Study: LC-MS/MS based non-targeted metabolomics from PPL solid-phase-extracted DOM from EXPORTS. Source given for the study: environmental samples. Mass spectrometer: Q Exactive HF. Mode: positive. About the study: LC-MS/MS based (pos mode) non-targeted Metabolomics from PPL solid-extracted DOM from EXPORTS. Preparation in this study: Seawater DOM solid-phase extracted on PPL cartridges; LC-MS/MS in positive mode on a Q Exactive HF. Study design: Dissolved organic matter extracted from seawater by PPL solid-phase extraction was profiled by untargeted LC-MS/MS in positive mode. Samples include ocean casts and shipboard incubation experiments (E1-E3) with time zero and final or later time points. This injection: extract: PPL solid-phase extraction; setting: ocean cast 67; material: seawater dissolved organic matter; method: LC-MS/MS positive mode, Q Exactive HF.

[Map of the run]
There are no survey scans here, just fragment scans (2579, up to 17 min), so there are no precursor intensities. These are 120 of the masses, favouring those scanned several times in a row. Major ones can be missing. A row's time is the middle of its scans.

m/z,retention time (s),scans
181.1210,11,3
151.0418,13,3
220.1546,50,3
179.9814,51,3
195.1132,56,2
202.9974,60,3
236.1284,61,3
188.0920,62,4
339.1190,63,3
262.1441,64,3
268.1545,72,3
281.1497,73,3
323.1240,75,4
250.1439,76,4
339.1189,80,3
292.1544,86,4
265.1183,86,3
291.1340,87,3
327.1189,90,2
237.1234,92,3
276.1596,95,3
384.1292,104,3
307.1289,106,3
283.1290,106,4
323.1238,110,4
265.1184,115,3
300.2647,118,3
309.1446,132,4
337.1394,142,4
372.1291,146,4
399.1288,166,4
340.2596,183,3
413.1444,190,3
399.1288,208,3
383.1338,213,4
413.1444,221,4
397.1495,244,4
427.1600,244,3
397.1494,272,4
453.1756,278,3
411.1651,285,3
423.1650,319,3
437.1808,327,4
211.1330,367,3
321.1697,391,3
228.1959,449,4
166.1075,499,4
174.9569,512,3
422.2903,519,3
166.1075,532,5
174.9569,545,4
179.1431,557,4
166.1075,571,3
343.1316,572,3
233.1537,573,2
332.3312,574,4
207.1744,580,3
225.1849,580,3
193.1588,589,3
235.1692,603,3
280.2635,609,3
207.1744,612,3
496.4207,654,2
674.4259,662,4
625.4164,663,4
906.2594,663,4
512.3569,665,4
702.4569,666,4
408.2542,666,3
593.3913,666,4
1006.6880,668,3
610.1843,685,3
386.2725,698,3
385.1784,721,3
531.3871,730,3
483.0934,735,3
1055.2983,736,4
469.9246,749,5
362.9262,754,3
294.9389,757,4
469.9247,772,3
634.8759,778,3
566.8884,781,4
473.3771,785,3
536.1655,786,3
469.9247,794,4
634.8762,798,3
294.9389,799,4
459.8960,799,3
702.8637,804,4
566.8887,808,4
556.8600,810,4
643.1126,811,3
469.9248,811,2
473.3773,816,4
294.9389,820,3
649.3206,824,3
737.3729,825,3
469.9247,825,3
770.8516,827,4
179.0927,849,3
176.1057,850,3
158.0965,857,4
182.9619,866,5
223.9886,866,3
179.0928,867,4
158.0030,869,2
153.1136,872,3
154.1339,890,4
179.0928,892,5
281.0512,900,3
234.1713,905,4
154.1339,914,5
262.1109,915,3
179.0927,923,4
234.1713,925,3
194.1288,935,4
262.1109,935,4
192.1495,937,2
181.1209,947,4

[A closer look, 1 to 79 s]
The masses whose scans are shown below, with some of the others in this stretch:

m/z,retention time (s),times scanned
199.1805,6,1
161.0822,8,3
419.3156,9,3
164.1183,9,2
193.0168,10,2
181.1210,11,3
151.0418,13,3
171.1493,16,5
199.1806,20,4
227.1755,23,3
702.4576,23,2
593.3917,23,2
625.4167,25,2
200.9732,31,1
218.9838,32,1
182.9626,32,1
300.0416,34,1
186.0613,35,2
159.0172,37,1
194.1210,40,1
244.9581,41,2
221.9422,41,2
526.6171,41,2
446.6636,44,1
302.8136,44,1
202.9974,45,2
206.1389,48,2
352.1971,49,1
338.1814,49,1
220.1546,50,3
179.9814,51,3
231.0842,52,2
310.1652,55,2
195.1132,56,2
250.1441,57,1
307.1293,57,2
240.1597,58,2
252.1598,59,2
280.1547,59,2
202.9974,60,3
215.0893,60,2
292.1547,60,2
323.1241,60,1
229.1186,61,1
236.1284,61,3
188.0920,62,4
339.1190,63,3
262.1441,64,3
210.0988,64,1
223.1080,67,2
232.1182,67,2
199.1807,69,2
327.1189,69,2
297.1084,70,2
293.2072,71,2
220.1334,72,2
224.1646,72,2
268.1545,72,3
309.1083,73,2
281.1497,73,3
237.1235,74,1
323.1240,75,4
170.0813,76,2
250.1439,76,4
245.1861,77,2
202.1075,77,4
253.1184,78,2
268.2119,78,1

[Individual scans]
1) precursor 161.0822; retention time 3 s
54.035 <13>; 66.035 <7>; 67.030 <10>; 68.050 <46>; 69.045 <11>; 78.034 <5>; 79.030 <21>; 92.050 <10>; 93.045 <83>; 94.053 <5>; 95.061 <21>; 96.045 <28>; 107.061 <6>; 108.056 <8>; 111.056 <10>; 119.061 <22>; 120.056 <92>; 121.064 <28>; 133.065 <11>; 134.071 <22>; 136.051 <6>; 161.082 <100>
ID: The ion is C8H9N4+. (p = 1.00).
Annotated peaks:
161.082: C8H9N4+ (precursor)
134.071: C7H8N3+ (HCN lost)
133.065: C7H7N3+•
121.064: C6H7N3+•
120.056: C6H6N3+ (C2H3N lost)
119.061: C7H7N2+ (CH2N2 lost)
108.056: C5H6N3+ (C3H3N lost)
107.061: C6H7N2+ (C2H2N2 lost)
95.061: C5H7N2+ (C3H2N2 lost)
93.045: C5H5N2+ (C3H4N2 lost)
92.050: C6H6N+ (C2H3N3 lost)
79.030: C4H3N2+ (C4H6N2 lost)
78.034: C5H4N+ (C3H5N3 lost)
69.045: C3H5N2+ (C5H4N2 lost)
68.050: C4H6N+ (C4H3N3 lost)
67.030: C3H3N2+ (C5H6N2 lost)
66.035: C4H4N+ (C4H5N3 lost)
54.035: C3H4N+

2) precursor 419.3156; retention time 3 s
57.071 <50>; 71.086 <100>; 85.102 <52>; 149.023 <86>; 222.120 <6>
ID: The ion is C26H43O4+. (p = 1.00).
Annotated peaks:
149.023: C8H5O3+
85.102: C6H13+
71.086: C5H11+
57.071: C4H9+

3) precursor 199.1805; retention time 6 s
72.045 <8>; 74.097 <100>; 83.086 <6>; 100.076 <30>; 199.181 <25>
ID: Ion C11H23N2O+, likely [M+H]+ of C11H22N2O; structure open. (p = 0.96).
Chance of each structure for C11H22N2O [M+H]+:
3-cyclohexyl-1,1-diethylurea, CCN(CC)C(=O)NC1CCCCC1: 0.20
other: 0.80
Annotated peaks:
199.181: C11H23N2O+ (precursor)
100.076: C5H10NO+ (C6H13N lost)
83.086: C6H11+
74.097: C4H12N+
72.045: C3H6NO+

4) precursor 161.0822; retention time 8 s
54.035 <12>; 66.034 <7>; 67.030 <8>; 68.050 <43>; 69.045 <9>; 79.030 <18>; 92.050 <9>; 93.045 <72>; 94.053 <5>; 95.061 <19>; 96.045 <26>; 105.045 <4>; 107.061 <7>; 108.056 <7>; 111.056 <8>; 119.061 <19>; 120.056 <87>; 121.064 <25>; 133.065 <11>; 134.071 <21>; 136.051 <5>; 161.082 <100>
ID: The ion is C8H9N4+. (p = 1.00).
Annotated peaks:
161.082: C8H9N4+ (precursor)
134.071: C7H8N3+ (HCN lost)
133.065: C7H7N3+•
121.064: C6H7N3+•
120.056: C6H6N3+ (C2H3N lost)
119.061: C7H7N2+ (CH2N2 lost)
108.056: C5H6N3+ (C3H3N lost)
107.061: C6H7N2+ (C2H2N2 lost)
105.045: C6H5N2+ (C2H4N2 lost)
95.061: C5H7N2+ (C3H2N2 lost)
93.045: C5H5N2+ (C3H4N2 lost)
92.050: C6H6N+ (C2H3N3 lost)
79.030: C4H3N2+ (C4H6N2 lost)
69.045: C3H5N2+ (C5H4N2 lost)
68.050: C4H6N+ (C4H3N3 lost)
67.030: C3H3N2+ (C5H6N2 lost)
66.034: C4H4N+ (C4H5N3 lost)
54.035: C3H4N+

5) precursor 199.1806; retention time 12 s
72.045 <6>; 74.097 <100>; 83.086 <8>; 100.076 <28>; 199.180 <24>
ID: Ion C11H23N2O+, likely [M+H]+ of C11H22N2O; structure open. (p = 0.96).
Chance of each structure for C11H22N2O [M+H]+:
3-cyclohexyl-1,1-diethylurea, CCN(CC)C(=O)NC1CCCCC1: 0.20
other: 0.80
Annotated peaks:
199.180: C11H23N2O+ (precursor)
100.076: C5H10NO+ (C6H13N lost)
83.086: C6H11+
74.097: C4H12N+
72.045: C3H6NO+

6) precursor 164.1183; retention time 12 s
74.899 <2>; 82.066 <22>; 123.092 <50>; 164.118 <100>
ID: The ion is C9H14N3+. (p = 0.99).
Annotated peaks:
164.118: C9H14N3+ (precursor)
123.092: C7H11N2+ (C2H3N lost)
82.066: C5H8N+ (C4H6N2 lost)

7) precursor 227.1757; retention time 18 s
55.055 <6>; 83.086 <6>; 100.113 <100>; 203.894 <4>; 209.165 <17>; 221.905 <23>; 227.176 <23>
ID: The ion is C12H23N2O2+. (p = 0.99).
Chance of each structure for C12H22N2O2 [M+H]+:
1,8-diazacyclotetradecane-2,7-dione, O=C1CCCCC(=O)NCCCCCCN1: 0.38
other: 0.62
Annotated peaks:
227.176: C12H23N2O2+ (precursor)
209.165: C12H21N2O+ (H2O lost)
100.113: C6H14N+
83.086: C6H11+
55.055: C4H7+

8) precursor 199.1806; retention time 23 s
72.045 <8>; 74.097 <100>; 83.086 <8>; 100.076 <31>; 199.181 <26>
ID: Ion C11H23N2O+, likely [M+H]+ of C11H22N2O; structure open. (p = 0.96).
Chance of each structure for C11H22N2O [M+H]+:
3-cyclohexyl-1,1-diethylurea, CCN(CC)C(=O)NC1CCCCC1: 0.20
other: 0.80
Annotated peaks:
199.181: C11H23N2O+ (precursor)
100.076: C5H10NO+ (C6H13N lost)
83.086: C6H11+
74.097: C4H12N+
72.045: C3H6NO+

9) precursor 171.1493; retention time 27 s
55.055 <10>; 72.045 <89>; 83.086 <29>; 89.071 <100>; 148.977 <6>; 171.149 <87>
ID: Ion C9H19N2O+, likely [M+H]+ of C9H18N2O; structure open. (p = 0.90).
Chance of each structure for C9H18N2O [M+H]+:
3-Cyclohexyl-1,1-dimethylurea, CN(C)C(=O)NC1CCCCC1: 0.14
other: 0.86
Annotated peaks:
171.149: C9H19N2O+ (precursor)
89.071: C3H9N2O+ (C6H10 lost)
83.086: C6H11+ (C3H8N2O lost)
72.045: C3H6NO+ (C6H13N lost)
55.055: C4H7+

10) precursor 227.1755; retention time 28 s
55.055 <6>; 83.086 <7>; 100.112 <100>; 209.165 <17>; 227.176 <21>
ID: The ion is C12H23N2O2+. (p = 1.00).
Annotated peaks:
227.176: C12H23N2O2+ (precursor)
209.165: C12H21N2O+ (H2O lost)
100.112: C6H14N+
83.086: C6H11+
55.055: C4H7+

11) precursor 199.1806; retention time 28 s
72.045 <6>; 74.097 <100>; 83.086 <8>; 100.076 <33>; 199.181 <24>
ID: Ion C11H23N2O+, likely [M+H]+ of C11H22N2O; structure open. (p = 0.96). Class: Organic carbonic acids and derivatives.
Chance of each structure for C11H22N2O [M+H]+:
3-cyclohexyl-1,1-diethylurea, CCN(CC)C(=O)NC1CCCCC1: 0.20
other: 0.80
Annotated peaks:
199.181: C11H23N2O+ (precursor)
100.076: C5H10NO+ (C6H13N lost)
83.086: C6H11+
74.097: C4H12N+
72.045: C3H6NO+

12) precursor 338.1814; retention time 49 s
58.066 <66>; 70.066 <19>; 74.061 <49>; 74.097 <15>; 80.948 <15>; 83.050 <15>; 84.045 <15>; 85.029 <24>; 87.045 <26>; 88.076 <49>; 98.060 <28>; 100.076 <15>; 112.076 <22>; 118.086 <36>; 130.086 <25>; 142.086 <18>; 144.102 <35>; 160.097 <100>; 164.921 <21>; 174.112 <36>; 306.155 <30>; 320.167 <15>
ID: Ion C14H28NO8+, likely [M+H]+ of C14H27NO8; structure open. (p = 0.91).
Annotated peaks:
306.155: C13H24NO7+ (CH4O lost)
174.112: C8H16NO3+
160.097: C7H14NO3+
144.102: C7H14NO2+
142.086: C7H12NO2+
130.086: C6H12NO2+
118.086: C5H12NO2+
112.076: C6H10NO+
100.076: C5H10NO+
98.060: C5H8NO+
88.076: C4H10NO+
87.045: C4H7O2+
85.029: C4H5O2+
84.045: C4H6NO+
83.050: C5H7O+
74.097: C4H12N+
74.061: C3H8NO+
70.066: C4H8N+
58.066: C3H8N+

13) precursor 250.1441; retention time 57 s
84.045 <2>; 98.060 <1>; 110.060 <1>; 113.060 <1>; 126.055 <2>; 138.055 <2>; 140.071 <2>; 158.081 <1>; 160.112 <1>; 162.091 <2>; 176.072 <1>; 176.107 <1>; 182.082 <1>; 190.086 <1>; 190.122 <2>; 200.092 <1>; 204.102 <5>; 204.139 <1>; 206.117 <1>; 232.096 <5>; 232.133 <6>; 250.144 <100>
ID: The ion is C14H20NO3+. (p = 1.00).
Annotated peaks:
250.144: C14H20NO3+ (precursor)
232.133: C14H18NO2+ (H2O lost)
204.139: C13H18NO+ (CH2O2 lost)
204.102: C12H14NO2+ (C2H6O lost)
190.122: C12H16NO+ (C2H4O2 lost)
190.086: C11H12NO2+ (C3H8O lost)
182.082: C9H12NO3+ (C5H8 lost)
176.072: C10H10NO2+ (C4H10O lost)
162.091: C10H12NO+ (C4H8O2 lost)
160.112: C11H14N+ (C3H6O3 lost)
158.081: C7H12NO3+ (C7H8 lost)
140.071: C7H10NO2+
138.055: C7H8NO2+
126.055: C6H8NO2+
113.060: C6H9O2+
110.060: C6H8NO+
98.060: C5H8NO+
84.045: C4H6NO+

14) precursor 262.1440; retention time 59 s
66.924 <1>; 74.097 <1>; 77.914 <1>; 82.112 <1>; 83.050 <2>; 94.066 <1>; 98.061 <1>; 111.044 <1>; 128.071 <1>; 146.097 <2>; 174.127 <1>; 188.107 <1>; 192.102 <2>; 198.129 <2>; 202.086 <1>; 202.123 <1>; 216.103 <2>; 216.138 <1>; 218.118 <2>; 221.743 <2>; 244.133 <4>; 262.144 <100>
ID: The ion is C15H20NO3+. (p = 1.00).
Annotated peaks:
262.144: C15H20NO3+ (precursor)
244.133: C15H18NO2+ (H2O lost)
218.118: C13H16NO2+ (C2H4O lost)
216.138: C14H18NO+ (CH2O2 lost)
216.103: C13H14NO2+ (C2H6O lost)
202.123: C13H16NO+ (C2H4O2 lost)
198.129: C14H16N+ (CH2O2 + H2O lost)
192.102: C11H14NO2+ (C4H6O lost)
188.107: C12H14NO+ (C3H6O2 lost)
146.097: C10H12N+
128.071: C6H10NO2+
111.044: C6H7O2+
98.061: C5H8NO+
94.066: C6H8N+
83.050: C5H7O+
74.097: C4H12N+

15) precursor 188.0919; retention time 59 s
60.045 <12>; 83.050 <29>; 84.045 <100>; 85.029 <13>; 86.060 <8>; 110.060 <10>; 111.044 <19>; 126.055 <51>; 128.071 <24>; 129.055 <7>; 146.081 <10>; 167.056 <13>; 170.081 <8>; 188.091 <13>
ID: The ion is C8H14NO4+. (p = 1.00).
Annotated peaks:
188.091: C8H14NO4+ (precursor)
170.081: C8H12NO3+ (H2O lost)
146.081: C6H12NO3+ (C2H2O lost)
129.055: C6H9O3+ (C2H5NO lost)
128.071: C6H10NO2+ (C2H4O2 lost)
126.055: C6H8NO2+ (C2H6O2 lost)
111.044: C6H7O2+ (C2H7NO2 lost)
110.060: C6H8NO+ (C2H6O3 lost)
86.060: C4H8NO+
85.029: C4H5O2+
84.045: C4H6NO+
83.050: C5H7O+
60.045: C2H6NO+

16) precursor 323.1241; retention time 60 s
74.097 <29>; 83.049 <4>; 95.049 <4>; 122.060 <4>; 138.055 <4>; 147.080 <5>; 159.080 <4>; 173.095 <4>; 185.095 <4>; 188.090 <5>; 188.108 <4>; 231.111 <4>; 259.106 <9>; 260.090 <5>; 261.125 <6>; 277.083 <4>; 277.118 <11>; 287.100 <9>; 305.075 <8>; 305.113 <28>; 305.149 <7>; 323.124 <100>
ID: The ion is C15H19N2O6+. (p = 0.96).
Annotated peaks:
323.124: C15H19N2O6+ (precursor)
277.118: C14H17N2O4+ (CH2O2 lost)
277.083: C13H13N2O5+ (C2H6O lost)
261.125: C14H17N2O3+ (CH2O3 lost)
259.106: C11H17NO6+•
188.108: C12H14NO+
159.080: C11H11O+
147.080: C10H11O+
138.055: C7H8NO2+
122.060: C7H8NO+
95.049: C6H7O+
83.049: C5H7O+
74.097: C4H12N+

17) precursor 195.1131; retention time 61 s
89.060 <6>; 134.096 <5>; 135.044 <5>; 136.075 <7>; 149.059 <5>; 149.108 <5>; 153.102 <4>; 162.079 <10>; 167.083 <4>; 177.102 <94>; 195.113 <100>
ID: The ion is C10H15N2O2+. (p = 1.00).
Annotated peaks:
195.113: C10H15N2O2+ (precursor)
177.102: C10H13N2O+ (H2O lost)
167.083: C8H11N2O2+ (C2H4 lost)
162.079: C9H10N2O+•
153.102: C8H13N2O+ (C2H2O lost)
149.108: C9H13N2+ (CH2O2 lost)
149.059: C9H9O2+ (CH6N2 lost)
136.075: C8H10NO+ (C2H5NO lost)
135.044: C8H7O2+ (C2H8N2 lost)
134.096: C9H12N+ (CH3NO2 lost)

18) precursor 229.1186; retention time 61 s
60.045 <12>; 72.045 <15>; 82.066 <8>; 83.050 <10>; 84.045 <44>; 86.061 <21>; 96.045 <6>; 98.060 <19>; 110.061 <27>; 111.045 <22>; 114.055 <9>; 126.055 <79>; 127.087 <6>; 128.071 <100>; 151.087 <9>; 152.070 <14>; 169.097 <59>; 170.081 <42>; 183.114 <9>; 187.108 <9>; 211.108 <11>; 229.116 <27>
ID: The ion is C10H17N2O4+. (p = 1.00).
Annotated peaks:
229.116: C10H17N2O4+ (precursor)
211.108: C10H15N2O3+ (H2O lost)
187.108: C8H15N2O3+ (C2H2O lost)
183.114: C9H15N2O2+ (CH2O2 lost)
170.081: C8H12NO3+ (C2H5NO lost)
169.097: C8H13N2O2+ (C2H4O2 lost)
151.087: C8H11N2O+ (C2H6O3 lost)
128.071: C6H10NO2+
127.087: C6H11N2O+
126.055: C6H8NO2+
114.055: C5H8NO2+
111.045: C6H7O2+
110.061: C6H8NO+
98.060: C5H8NO+
96.045: C5H6NO+
86.061: C4H8NO+
84.045: C4H6NO+
83.050: C5H7O+
82.066: C5H8N+
72.045: C3H6NO+
60.045: C2H6NO+

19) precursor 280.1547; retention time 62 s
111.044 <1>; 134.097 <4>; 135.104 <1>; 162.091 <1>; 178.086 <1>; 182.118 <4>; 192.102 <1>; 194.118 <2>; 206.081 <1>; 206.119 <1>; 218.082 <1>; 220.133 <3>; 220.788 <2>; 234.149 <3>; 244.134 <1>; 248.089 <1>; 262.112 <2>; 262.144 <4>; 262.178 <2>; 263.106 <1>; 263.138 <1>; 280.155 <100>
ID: The ion is C15H22NO4+. (p = 0.98).
Annotated peaks:
280.155: C15H22NO4+ (precursor)
262.144: C15H20NO3+ (H2O lost)
244.134: C15H18NO2+ (2 H2O lost)
234.149: C14H20NO2+ (CH2O2 lost)
220.133: C13H18NO2+ (C2H4O2 lost)
218.082: C12H12NO3+
206.119: C12H16NO2+ (C3H6O2 lost)
206.081: C11H12NO3+ (C4H10O lost)
194.118: C11H16NO2+ (C4H6O2 lost)
192.102: C11H14NO2+ (C4H8O2 lost)
182.118: C10H16NO2+ (C5H6O2 lost)
178.086: C10H12NO2+
135.104: C9H13N+•
134.097: C9H12N+
111.044: C6H7O2+

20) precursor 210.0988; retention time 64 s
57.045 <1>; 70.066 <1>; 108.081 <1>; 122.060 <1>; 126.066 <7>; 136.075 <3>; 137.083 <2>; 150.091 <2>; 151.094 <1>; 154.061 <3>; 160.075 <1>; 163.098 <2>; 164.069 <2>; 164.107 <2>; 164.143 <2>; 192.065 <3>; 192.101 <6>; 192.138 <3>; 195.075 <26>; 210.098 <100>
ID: Ion C8H12N5O2+, likely [M+H]+ of C8H11N5O2; structure open. (p = 0.94). Class: Imidazopyrimidines.
Chance of each structure for C8H11N5O2 [M+H]+:
8-hydroxy-6-imino-1,3,9-trimethylpurin-2-one, Cn1c(=N)c2nc(O)n(C)c2n(C)c1=O: 0.08
2-amino-6-methoxy-7,9-dimethylpurin-8-one, COc1nc(N)nc2c1n(C)c(=O)n2C: 0.06
8-Aminocaffeine, Cn1c(=O)c2c(nc(N)n2C)n(C)c1=O: 0.04
Cn1c(=O)c2c(nc(O)n2C)n(C)c1=N (in silico): 0.03
other: 0.79
Annotated peaks:
210.098: C8H12N5O2+ (precursor)
195.075: C7H9N5O2+•
192.065: C8H8N4O2+•
154.061: C6H8N3O2+ (C2H4N2 lost)
137.083: C6H9N4+ (C2H3NO2 lost)
126.066: C5H8N3O+ (C3H4N2O lost)
70.066: C4H8N+
57.045: C2H5N2+

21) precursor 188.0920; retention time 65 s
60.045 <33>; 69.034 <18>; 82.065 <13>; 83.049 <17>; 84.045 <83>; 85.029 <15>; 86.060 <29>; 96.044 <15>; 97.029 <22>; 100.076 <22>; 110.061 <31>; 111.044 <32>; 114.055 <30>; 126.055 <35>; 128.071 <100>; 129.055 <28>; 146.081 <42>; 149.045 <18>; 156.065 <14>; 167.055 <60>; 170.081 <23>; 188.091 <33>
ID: The ion is C8H14NO4+. (p = 1.00).
Annotated peaks:
188.091: C8H14NO4+ (precursor)
170.081: C8H12NO3+ (H2O lost)
146.081: C6H12NO3+ (C2H2O lost)
129.055: C6H9O3+ (C2H5NO lost)
128.071: C6H10NO2+ (C2H4O2 lost)
126.055: C6H8NO2+ (C2H6O2 lost)
114.055: C5H8NO2+ (C3H6O2 lost)
111.044: C6H7O2+ (C2H7NO2 lost)
110.061: C6H8NO+ (C2H6O3 lost)
100.076: C5H10NO+ (C3H4O3 lost)
97.029: C5H5O2+ (C3H9NO2 lost)
96.044: C5H6NO+ (C3H8O3 lost)
86.060: C4H8NO+
85.029: C4H5O2+
84.045: C4H6NO+
83.049: C5H7O+
82.065: C5H8N+
69.034: C4H5O+
60.045: C2H6NO+

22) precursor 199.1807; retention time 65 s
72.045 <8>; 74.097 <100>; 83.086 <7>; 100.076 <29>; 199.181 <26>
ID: Ion C11H23N2O+, likely [M+H]+ of C11H22N2O; structure open. (p = 0.94). Class: Organic carbonic acids and derivatives.
Chance of each structure for C11H22N2O [M+H]+:
3-cyclohexyl-1,1-diethylurea, CCN(CC)C(=O)NC1CCCCC1: 0.20
other: 0.80
Annotated peaks:
199.181: C11H23N2O+ (precursor)
100.076: C5H10NO+ (C6H13N lost)
83.086: C6H11+
74.097: C4H12N+
72.045: C3H6NO+

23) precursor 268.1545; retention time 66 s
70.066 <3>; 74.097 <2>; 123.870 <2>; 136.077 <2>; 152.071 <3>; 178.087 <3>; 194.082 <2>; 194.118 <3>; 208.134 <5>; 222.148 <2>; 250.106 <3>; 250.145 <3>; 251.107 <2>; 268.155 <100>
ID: Ion C14H22NO4+, likely [M+H]+ of C14H21NO4; structure open. (p = 0.71).
Annotated peaks:
268.155: C14H22NO4+ (precursor)
250.145: C14H20NO3+ (H2O lost)
208.134: C12H18NO2+ (C2H4O2 lost)
194.118: C11H16NO2+ (C3H6O2 lost)
194.082: C10H12NO3+ (C4H10O lost)
178.087: C10H12NO2+ (C4H10O2 lost)
152.071: C8H10NO2+
136.077: C8H10NO+
74.097: C4H12N+
70.066: C4H8N+

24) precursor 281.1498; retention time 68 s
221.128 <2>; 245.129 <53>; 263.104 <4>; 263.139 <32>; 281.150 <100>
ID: The ion is C14H21N2O4+. (p = 0.99).
Chance of each structure for C14H20N2O4 [M+H]+:
NCCCC(NC(Cc1ccccc1)C(=O)O)C(=O)O: 0.16
2,5-bis(propylamino)terephthalic acid, CCCNc1cc(C(=O)O)c(NCCC)cc1C(=O)O: 0.09
other: 0.75
Annotated peaks:
281.150: C14H21N2O4+ (precursor)
245.129: C14H17N2O2+ (2 H2O lost)

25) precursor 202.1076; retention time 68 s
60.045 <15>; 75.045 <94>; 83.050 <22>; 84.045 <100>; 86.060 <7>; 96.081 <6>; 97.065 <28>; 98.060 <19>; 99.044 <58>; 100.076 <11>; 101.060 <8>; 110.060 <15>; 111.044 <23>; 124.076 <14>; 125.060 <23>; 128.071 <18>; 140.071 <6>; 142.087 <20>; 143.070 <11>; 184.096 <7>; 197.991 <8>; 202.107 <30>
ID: The ion is C9H16NO4+. (p = 1.00).
Annotated peaks:
202.107: C9H16NO4+ (precursor)
143.070: C7H11O3+ (C2H5NO lost)
142.087: C7H12NO2+ (C2H4O2 lost)
140.071: C7H10NO2+ (C2H6O2 lost)
128.071: C6H10NO2+ (C3H6O2 lost)
125.060: C7H9O2+ (C2H7NO2 lost)
124.076: C7H10NO+ (C2H6O3 lost)
111.044: C6H7O2+ (C3H9NO2 lost)
110.060: C6H8NO+ (C3H8O3 lost)
101.060: C5H9O2+
100.076: C5H10NO+
99.044: C5H7O2+
98.060: C5H8NO+
97.065: C6H9O+
96.081: C6H10N+
86.060: C4H8NO+
84.045: C4H6NO+
83.050: C5H7O+
75.045: C3H7O2+
60.045: C2H6NO+

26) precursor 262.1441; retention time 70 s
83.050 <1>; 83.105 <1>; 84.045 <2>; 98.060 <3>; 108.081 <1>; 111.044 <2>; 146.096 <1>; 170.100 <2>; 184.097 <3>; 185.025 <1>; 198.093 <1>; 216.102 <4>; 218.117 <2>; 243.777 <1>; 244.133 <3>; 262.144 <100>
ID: The ion is C15H20NO3+. (p = 0.98).
Annotated peaks:
262.144: C15H20NO3+ (precursor)
244.133: C15H18NO2+ (H2O lost)
216.102: C13H14NO2+ (C2H6O lost)
198.093: C13H12NO+
184.097: C9H14NO3+ (C6H6 lost)
146.096: C10H12N+
111.044: C6H7O2+
108.081: C7H10N+
98.060: C5H8NO+
84.045: C4H6NO+
83.050: C5H7O+

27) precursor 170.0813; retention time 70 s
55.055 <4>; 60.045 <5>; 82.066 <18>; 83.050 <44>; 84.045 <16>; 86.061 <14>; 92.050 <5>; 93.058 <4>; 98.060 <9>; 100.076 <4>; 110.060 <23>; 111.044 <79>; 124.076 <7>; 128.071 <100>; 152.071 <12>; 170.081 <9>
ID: Level 3: related to the [M+H]+ ion of 2-Acetamidophenol, CC(=O)Nc1ccccc1O, with +H2O (+18.0106 Da). Ion formula C8H12NO3+. Most simply water added: a hydrated form, or a less dehydrated ion of the same compound, position undetermined. The formula is firmer than the structure.
Annotated peaks:
170.081: C8H12NO3+ (precursor)
152.071: C8H10NO2+ (H2O lost)
128.071: C6H10NO2+ (C2H2O lost)
111.044: C6H7O2+ (C2H5NO lost)
110.060: C6H8NO+ (C2H4O2 lost)
100.076: C5H10NO+ (C3H2O2 lost)
98.060: C5H8NO+ (C3H4O2 lost)
92.050: C6H6N+ (C2H6O3 lost)
83.050: C5H7O+ (C3H5NO2 lost)
82.066: C5H8N+ (C3H4O3 lost)

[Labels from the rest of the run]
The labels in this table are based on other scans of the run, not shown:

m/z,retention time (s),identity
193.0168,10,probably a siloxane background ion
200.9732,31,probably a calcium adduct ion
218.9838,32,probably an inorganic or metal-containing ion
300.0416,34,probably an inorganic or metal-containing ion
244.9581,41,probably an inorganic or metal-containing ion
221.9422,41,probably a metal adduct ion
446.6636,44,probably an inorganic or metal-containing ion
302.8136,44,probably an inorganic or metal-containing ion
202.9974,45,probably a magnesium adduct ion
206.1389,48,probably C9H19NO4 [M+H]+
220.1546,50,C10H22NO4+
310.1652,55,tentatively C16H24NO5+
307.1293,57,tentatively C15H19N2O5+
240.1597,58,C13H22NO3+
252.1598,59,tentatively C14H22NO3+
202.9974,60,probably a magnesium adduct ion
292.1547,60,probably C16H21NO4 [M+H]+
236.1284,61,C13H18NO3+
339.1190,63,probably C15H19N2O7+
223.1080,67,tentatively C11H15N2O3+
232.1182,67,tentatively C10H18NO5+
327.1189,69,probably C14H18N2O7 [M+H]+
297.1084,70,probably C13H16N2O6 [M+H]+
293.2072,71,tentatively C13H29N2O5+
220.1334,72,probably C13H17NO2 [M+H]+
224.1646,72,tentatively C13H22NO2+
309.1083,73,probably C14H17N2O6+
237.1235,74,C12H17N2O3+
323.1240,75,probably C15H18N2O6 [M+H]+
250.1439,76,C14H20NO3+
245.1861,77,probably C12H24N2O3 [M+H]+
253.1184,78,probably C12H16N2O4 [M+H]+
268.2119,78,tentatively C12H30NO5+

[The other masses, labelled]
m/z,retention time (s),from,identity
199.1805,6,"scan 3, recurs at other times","probably C11H22N2O [M+H]+ (perhaps background, or a peak's tail)"
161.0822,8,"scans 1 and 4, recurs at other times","C8H9N4+ (perhaps background, or a peak's tail)"
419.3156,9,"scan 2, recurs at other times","C26H43O4+ (perhaps background, or a peak's tail)"
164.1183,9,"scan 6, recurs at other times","C9H14N3+ (perhaps background, or a peak's tail)"
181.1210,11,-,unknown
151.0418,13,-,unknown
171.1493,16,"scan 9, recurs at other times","probably C9H18N2O [M+H]+ (perhaps background, or a peak's tail)"
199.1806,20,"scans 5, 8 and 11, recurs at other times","probably C11H22N2O [M+H]+ (perhaps background, or a peak's tail)"
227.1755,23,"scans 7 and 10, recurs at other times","C12H23N2O2+ (perhaps background, or a peak's tail)"
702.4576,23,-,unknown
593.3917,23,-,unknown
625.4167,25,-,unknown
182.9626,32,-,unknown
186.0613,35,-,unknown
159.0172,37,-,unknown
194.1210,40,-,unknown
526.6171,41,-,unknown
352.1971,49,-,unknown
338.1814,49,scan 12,probably C14H27NO8 [M+H]+
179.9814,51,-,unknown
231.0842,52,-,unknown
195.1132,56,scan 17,C10H15N2O2+
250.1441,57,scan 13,C14H20NO3+
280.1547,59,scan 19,C15H22NO4+
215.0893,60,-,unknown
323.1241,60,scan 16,C15H19N2O6+
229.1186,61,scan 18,C10H17N2O4+
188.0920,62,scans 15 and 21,C8H14NO4+
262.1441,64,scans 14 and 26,C15H20NO3+
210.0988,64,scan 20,probably C8H11N5O2 [M+H]+
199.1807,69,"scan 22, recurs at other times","probably C11H22N2O [M+H]+ (perhaps background, or a peak's tail)"
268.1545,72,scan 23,probably C14H21NO4 [M+H]+
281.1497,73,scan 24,C14H21N2O4+
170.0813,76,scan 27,C8H12NO3+
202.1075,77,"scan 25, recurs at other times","C9H16NO4+ (perhaps background, or a peak's tail)"